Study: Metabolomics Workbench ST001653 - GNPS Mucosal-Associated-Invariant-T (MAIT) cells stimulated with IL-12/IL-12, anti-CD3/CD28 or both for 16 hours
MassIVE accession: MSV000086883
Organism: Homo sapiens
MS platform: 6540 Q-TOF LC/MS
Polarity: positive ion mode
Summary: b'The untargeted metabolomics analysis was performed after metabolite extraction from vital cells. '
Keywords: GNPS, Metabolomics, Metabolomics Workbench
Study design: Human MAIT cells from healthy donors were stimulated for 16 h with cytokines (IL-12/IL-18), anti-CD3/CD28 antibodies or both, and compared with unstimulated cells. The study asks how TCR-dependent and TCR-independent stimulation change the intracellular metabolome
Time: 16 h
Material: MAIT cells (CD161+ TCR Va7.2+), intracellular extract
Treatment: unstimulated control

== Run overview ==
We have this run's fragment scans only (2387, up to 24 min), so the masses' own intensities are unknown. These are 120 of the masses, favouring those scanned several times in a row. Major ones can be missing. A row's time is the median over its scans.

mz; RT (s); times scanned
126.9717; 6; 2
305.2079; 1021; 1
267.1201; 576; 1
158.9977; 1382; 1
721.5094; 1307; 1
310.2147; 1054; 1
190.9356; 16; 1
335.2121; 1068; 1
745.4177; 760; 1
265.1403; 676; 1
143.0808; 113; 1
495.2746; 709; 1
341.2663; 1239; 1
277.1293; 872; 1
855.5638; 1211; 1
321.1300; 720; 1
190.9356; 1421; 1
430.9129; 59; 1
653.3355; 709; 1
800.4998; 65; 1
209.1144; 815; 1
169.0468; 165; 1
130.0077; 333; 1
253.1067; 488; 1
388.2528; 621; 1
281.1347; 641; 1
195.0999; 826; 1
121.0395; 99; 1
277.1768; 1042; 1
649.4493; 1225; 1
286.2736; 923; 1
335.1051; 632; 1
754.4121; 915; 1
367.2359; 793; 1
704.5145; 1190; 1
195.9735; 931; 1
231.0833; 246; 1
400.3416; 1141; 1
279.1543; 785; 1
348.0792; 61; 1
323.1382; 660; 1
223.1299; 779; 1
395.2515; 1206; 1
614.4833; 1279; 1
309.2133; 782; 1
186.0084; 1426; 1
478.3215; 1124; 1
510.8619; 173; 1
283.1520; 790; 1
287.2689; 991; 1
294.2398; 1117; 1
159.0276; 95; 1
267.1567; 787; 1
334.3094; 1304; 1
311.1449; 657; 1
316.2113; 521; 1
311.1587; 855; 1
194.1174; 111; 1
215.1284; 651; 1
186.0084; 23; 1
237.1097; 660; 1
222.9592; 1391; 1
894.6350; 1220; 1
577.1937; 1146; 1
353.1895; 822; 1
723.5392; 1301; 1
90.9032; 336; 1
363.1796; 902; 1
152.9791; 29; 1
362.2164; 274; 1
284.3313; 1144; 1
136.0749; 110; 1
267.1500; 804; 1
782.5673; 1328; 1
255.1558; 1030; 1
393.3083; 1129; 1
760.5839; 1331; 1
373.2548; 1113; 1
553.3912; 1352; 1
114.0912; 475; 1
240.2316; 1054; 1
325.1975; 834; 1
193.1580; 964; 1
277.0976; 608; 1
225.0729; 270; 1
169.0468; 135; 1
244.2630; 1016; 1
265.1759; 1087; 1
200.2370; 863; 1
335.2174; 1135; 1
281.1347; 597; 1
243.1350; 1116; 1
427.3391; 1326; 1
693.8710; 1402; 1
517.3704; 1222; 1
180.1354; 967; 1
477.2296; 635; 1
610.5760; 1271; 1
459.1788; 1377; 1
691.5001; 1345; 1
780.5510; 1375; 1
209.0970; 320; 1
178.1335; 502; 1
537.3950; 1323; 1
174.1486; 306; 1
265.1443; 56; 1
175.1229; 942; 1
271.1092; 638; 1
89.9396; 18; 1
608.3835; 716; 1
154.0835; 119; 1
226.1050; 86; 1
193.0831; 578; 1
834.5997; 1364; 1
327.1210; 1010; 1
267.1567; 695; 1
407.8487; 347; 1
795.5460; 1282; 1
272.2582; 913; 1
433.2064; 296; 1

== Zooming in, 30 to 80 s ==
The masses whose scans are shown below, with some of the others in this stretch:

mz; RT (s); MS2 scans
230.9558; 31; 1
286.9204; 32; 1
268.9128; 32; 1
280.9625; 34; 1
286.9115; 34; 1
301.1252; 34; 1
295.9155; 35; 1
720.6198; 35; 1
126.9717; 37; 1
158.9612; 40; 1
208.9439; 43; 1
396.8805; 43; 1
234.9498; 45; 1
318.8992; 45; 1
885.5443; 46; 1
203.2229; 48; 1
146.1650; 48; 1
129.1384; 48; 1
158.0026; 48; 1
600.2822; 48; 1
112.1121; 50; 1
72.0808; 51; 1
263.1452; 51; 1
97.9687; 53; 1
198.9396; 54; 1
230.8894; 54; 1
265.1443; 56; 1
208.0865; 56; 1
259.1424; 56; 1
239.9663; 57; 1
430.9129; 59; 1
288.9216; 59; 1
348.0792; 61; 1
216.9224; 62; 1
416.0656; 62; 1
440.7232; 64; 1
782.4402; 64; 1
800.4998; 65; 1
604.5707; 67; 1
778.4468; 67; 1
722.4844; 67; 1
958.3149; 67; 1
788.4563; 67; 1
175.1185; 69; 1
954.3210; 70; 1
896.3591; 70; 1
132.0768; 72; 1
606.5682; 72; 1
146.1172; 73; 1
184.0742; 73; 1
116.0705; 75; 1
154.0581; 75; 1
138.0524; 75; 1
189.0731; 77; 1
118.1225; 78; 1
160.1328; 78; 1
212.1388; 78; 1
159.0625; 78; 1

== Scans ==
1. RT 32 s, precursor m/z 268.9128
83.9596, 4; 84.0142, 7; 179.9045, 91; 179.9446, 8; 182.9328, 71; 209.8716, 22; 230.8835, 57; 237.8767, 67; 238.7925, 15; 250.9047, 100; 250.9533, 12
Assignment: Likely inorganic or metal-containing ion. (p = 0.65)

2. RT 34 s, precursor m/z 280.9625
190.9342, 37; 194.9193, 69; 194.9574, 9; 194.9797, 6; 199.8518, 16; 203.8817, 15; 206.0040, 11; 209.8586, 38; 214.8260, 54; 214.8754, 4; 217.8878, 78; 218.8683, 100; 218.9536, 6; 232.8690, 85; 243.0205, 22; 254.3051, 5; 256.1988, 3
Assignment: Likely inorganic or metal-containing ion. (p = 0.65)

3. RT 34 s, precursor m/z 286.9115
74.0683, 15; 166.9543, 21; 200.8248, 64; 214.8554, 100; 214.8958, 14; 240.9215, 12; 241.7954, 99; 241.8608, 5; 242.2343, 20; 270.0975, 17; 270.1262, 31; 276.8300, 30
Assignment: Likely inorganic or metal-containing ion. (p = 0.65)

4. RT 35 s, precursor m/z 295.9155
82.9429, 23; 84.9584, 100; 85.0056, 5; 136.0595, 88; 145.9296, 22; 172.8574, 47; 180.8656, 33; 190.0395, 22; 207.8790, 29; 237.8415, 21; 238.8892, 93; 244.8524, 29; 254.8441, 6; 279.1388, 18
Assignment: Likely inorganic or metal-containing ion. (p = 0.65)

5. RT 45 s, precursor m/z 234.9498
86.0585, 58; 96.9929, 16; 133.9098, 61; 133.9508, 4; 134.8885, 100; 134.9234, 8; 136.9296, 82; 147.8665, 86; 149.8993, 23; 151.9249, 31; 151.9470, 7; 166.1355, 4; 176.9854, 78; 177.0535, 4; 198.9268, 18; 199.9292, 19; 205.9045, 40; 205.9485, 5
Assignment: Likely inorganic or metal-containing ion. (p = 0.65)

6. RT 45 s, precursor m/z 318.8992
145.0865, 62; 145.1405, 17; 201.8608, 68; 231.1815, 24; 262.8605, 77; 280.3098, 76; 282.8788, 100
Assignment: Losses from the precursor: 2 H2O to 282.8788.

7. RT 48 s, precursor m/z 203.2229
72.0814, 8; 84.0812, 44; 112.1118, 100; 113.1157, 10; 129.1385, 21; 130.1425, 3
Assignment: [M+H]+ of C10H26N4, probably Spermine, NCCCNCCCCNCCCN. Some main peaks are unassigned, so the spectrum may be mixed.

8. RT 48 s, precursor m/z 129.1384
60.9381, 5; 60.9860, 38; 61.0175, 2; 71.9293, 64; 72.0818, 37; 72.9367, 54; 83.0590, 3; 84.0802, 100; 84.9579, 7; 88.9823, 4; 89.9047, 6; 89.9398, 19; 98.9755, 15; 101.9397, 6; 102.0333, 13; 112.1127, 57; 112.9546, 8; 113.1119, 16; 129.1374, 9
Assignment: The ion is C7H17N2+. May be an in-source fragment. Some main peaks are unassigned, so the spectrum may be mixed.

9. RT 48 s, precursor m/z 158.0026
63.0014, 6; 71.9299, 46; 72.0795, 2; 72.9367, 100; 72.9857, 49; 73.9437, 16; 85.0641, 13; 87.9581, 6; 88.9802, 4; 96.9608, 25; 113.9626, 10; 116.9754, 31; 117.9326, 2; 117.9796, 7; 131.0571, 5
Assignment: Likely inorganic or metal-containing ion. (p = 0.80)

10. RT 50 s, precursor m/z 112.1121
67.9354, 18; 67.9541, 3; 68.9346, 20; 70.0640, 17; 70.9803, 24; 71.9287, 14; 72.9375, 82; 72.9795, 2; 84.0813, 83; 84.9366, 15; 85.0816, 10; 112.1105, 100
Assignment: The ion is C7H14N+. Another ion of the same compound would help confirm this.

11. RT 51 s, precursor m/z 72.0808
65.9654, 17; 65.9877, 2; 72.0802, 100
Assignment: The ion is C4H10N+. This scan alone may not settle the call.

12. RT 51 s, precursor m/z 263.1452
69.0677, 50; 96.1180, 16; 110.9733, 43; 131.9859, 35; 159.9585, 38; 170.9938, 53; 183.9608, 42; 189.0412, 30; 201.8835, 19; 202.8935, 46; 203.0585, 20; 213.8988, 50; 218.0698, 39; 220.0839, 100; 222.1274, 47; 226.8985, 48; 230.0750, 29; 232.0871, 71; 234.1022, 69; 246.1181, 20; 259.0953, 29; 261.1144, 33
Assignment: Best ion formula, uncertain: C8H19N6O4+. This scan alone may not settle the call. Some main peaks are unassigned, so the spectrum may be mixed.

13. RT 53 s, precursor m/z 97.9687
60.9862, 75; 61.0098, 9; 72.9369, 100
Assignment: Likely inorganic or metal-containing ion. This scan alone may not settle the call. (p = 0.78)

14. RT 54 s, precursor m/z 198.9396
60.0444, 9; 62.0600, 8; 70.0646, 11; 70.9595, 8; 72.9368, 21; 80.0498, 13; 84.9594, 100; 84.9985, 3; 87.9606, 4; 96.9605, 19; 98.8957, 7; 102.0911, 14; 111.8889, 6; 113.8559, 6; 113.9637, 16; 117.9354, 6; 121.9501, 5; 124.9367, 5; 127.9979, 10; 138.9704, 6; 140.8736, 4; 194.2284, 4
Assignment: Likely inorganic or metal-containing ion. (p = 0.65)

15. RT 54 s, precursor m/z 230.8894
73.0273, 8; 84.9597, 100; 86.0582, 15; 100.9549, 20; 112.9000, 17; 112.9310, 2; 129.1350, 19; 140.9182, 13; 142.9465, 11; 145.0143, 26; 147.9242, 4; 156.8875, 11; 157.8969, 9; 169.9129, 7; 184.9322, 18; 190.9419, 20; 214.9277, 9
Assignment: Likely inorganic or metal-containing ion. (p = 0.65)

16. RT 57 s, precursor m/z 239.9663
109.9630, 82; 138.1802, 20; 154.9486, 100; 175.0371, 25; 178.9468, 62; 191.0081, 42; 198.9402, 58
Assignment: Likely inorganic or metal-containing ion. (p = 0.65)

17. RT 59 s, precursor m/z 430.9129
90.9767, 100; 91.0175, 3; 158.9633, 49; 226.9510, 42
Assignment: Likely salt cluster ion. (p = 0.84)

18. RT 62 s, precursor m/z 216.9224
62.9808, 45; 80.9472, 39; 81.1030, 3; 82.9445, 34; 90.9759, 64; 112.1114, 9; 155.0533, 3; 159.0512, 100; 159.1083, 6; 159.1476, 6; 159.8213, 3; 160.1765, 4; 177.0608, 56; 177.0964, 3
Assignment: Reads as salt cluster ion (C2O2ClF3Na3+). This scan alone may not settle the call. (p = 0.95)

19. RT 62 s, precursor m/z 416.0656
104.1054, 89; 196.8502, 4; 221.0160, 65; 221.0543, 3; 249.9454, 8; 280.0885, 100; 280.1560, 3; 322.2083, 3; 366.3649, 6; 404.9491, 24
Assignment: Not annotated.

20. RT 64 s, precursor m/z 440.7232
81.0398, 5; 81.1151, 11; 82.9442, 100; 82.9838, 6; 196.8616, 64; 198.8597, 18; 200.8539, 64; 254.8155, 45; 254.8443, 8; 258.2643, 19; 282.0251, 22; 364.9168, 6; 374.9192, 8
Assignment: Likely inorganic or metal-containing ion. (p = 0.65)

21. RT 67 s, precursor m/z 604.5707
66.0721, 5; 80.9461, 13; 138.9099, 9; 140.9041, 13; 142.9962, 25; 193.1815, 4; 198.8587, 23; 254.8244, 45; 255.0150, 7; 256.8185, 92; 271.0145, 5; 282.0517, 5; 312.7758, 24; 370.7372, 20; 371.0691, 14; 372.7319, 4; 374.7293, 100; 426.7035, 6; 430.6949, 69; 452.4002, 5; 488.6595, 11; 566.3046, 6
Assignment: Likely inorganic or metal-containing ion. (p = 0.65)

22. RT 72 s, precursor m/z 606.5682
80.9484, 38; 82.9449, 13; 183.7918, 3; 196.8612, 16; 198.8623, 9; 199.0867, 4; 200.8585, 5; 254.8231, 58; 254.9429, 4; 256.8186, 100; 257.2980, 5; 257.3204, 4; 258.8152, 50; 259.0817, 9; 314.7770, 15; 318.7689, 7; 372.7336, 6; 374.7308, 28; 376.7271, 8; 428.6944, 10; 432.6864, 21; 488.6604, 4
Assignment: Likely inorganic or metal-containing ion. (p = 0.80)

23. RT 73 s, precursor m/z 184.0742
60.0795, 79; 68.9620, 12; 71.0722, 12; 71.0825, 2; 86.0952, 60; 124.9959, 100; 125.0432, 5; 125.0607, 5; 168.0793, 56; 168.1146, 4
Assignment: The ion is C5H15NO4P+. This scan alone may not settle the call.

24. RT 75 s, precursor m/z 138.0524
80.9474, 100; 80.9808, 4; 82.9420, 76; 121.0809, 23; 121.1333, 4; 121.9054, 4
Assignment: The ion is C5H9NNaO2+. Another ion of the same compound would help confirm this. Some main peaks are unassigned, so the spectrum may be mixed.

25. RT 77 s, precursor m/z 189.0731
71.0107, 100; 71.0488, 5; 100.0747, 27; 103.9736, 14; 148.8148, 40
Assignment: Best ion formula, uncertain: C6H14NaO5+. (p = 0.60).
Peaks:
71.0107 CH4NaO2+
71.0488 C4H7O+
Ranked candidates for C6H14O5 [M+Na]+:
Fucitol, CC(O)C(O)C(O)C(O)CO (0.35)
not listed (0.65)

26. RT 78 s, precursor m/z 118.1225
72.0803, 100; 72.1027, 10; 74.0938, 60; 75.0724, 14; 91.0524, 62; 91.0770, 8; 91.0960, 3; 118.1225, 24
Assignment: [M+H]+ of C6H15NO; best candidate, uncertain: N,N-Diethylethanolamine, CCN(CC)CCO. Some main peaks are unassigned, so the spectrum may be mixed.

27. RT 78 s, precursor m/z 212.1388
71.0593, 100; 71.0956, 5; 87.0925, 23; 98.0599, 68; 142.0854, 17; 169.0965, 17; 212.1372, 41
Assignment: The ion is C10H18N3O2+. (p = 1.00).
Peaks:
71.0593 C3H7N2+
87.0925 C4H11N2+
98.0599 C5H8NO+
142.0854 C7H12NO2+ (C3H6N2 lost)
169.0965 C8H13N2O2+ (C2H5N lost)
212.1372 precursor

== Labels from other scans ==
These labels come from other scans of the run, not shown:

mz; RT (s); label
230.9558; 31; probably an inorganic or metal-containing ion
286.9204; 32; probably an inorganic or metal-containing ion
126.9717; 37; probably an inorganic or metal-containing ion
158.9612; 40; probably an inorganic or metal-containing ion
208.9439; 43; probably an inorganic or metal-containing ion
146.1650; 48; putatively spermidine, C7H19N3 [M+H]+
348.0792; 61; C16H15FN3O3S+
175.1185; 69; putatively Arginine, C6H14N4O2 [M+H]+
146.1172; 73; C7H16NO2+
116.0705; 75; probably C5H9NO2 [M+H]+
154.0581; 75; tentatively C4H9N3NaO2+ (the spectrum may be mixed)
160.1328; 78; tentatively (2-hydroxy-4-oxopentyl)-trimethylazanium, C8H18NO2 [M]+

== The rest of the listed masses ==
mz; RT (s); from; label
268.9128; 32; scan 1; probably an inorganic or metal-containing ion
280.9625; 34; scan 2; probably an inorganic or metal-containing ion
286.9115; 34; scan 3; probably an inorganic or metal-containing ion
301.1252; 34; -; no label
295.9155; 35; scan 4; probably an inorganic or metal-containing ion
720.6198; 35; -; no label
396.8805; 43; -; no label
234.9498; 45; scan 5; probably an inorganic or metal-containing ion
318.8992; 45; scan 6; no label
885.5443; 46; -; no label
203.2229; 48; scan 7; likely Spermine, C10H26N4 [M+H]+ (the spectrum may be mixed)
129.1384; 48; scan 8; probably C7H17N2+ (the spectrum may be mixed)
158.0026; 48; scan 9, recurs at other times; probably an inorganic or metal-containing ion (perhaps background, or a peak's tail)
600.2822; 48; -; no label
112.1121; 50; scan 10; probably C7H14N+
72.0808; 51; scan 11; probably C4H10N+
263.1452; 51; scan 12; tentatively C8H19N6O4+ (the spectrum may be mixed)
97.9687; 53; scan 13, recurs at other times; probably an inorganic or metal-containing ion (perhaps background, or a peak's tail)
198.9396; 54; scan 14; probably an inorganic or metal-containing ion
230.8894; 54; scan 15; probably an inorganic or metal-containing ion
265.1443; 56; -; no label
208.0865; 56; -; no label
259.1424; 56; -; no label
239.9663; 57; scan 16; probably an inorganic or metal-containing ion
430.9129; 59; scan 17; probably a salt cluster ion
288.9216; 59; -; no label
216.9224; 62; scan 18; probably a salt cluster ion
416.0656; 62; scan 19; no label
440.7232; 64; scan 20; probably an inorganic or metal-containing ion
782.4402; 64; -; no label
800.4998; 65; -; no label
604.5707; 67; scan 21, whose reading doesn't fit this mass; no label
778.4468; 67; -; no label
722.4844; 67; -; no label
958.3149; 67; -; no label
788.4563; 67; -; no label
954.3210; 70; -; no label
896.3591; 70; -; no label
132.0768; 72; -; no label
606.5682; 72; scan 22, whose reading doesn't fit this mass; no label
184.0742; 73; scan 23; probably C5H15NO4P+
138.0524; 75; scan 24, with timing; probably [M+Na]+ of the molecule that gives 116.0705 (C5H9NO2)
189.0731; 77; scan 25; tentatively C6H14NaO5+
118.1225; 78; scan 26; tentatively N,N-Diethylethanolamine, C6H15NO [M+H]+ (the spectrum may be mixed), usually a lab contaminant
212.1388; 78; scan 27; C10H18N3O2+
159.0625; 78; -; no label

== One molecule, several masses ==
- At 75 s, 2 masses probably come from one molecule, C5H9NO2: 116.0705 [M+H]+ and 138.0524 [M+Na]+.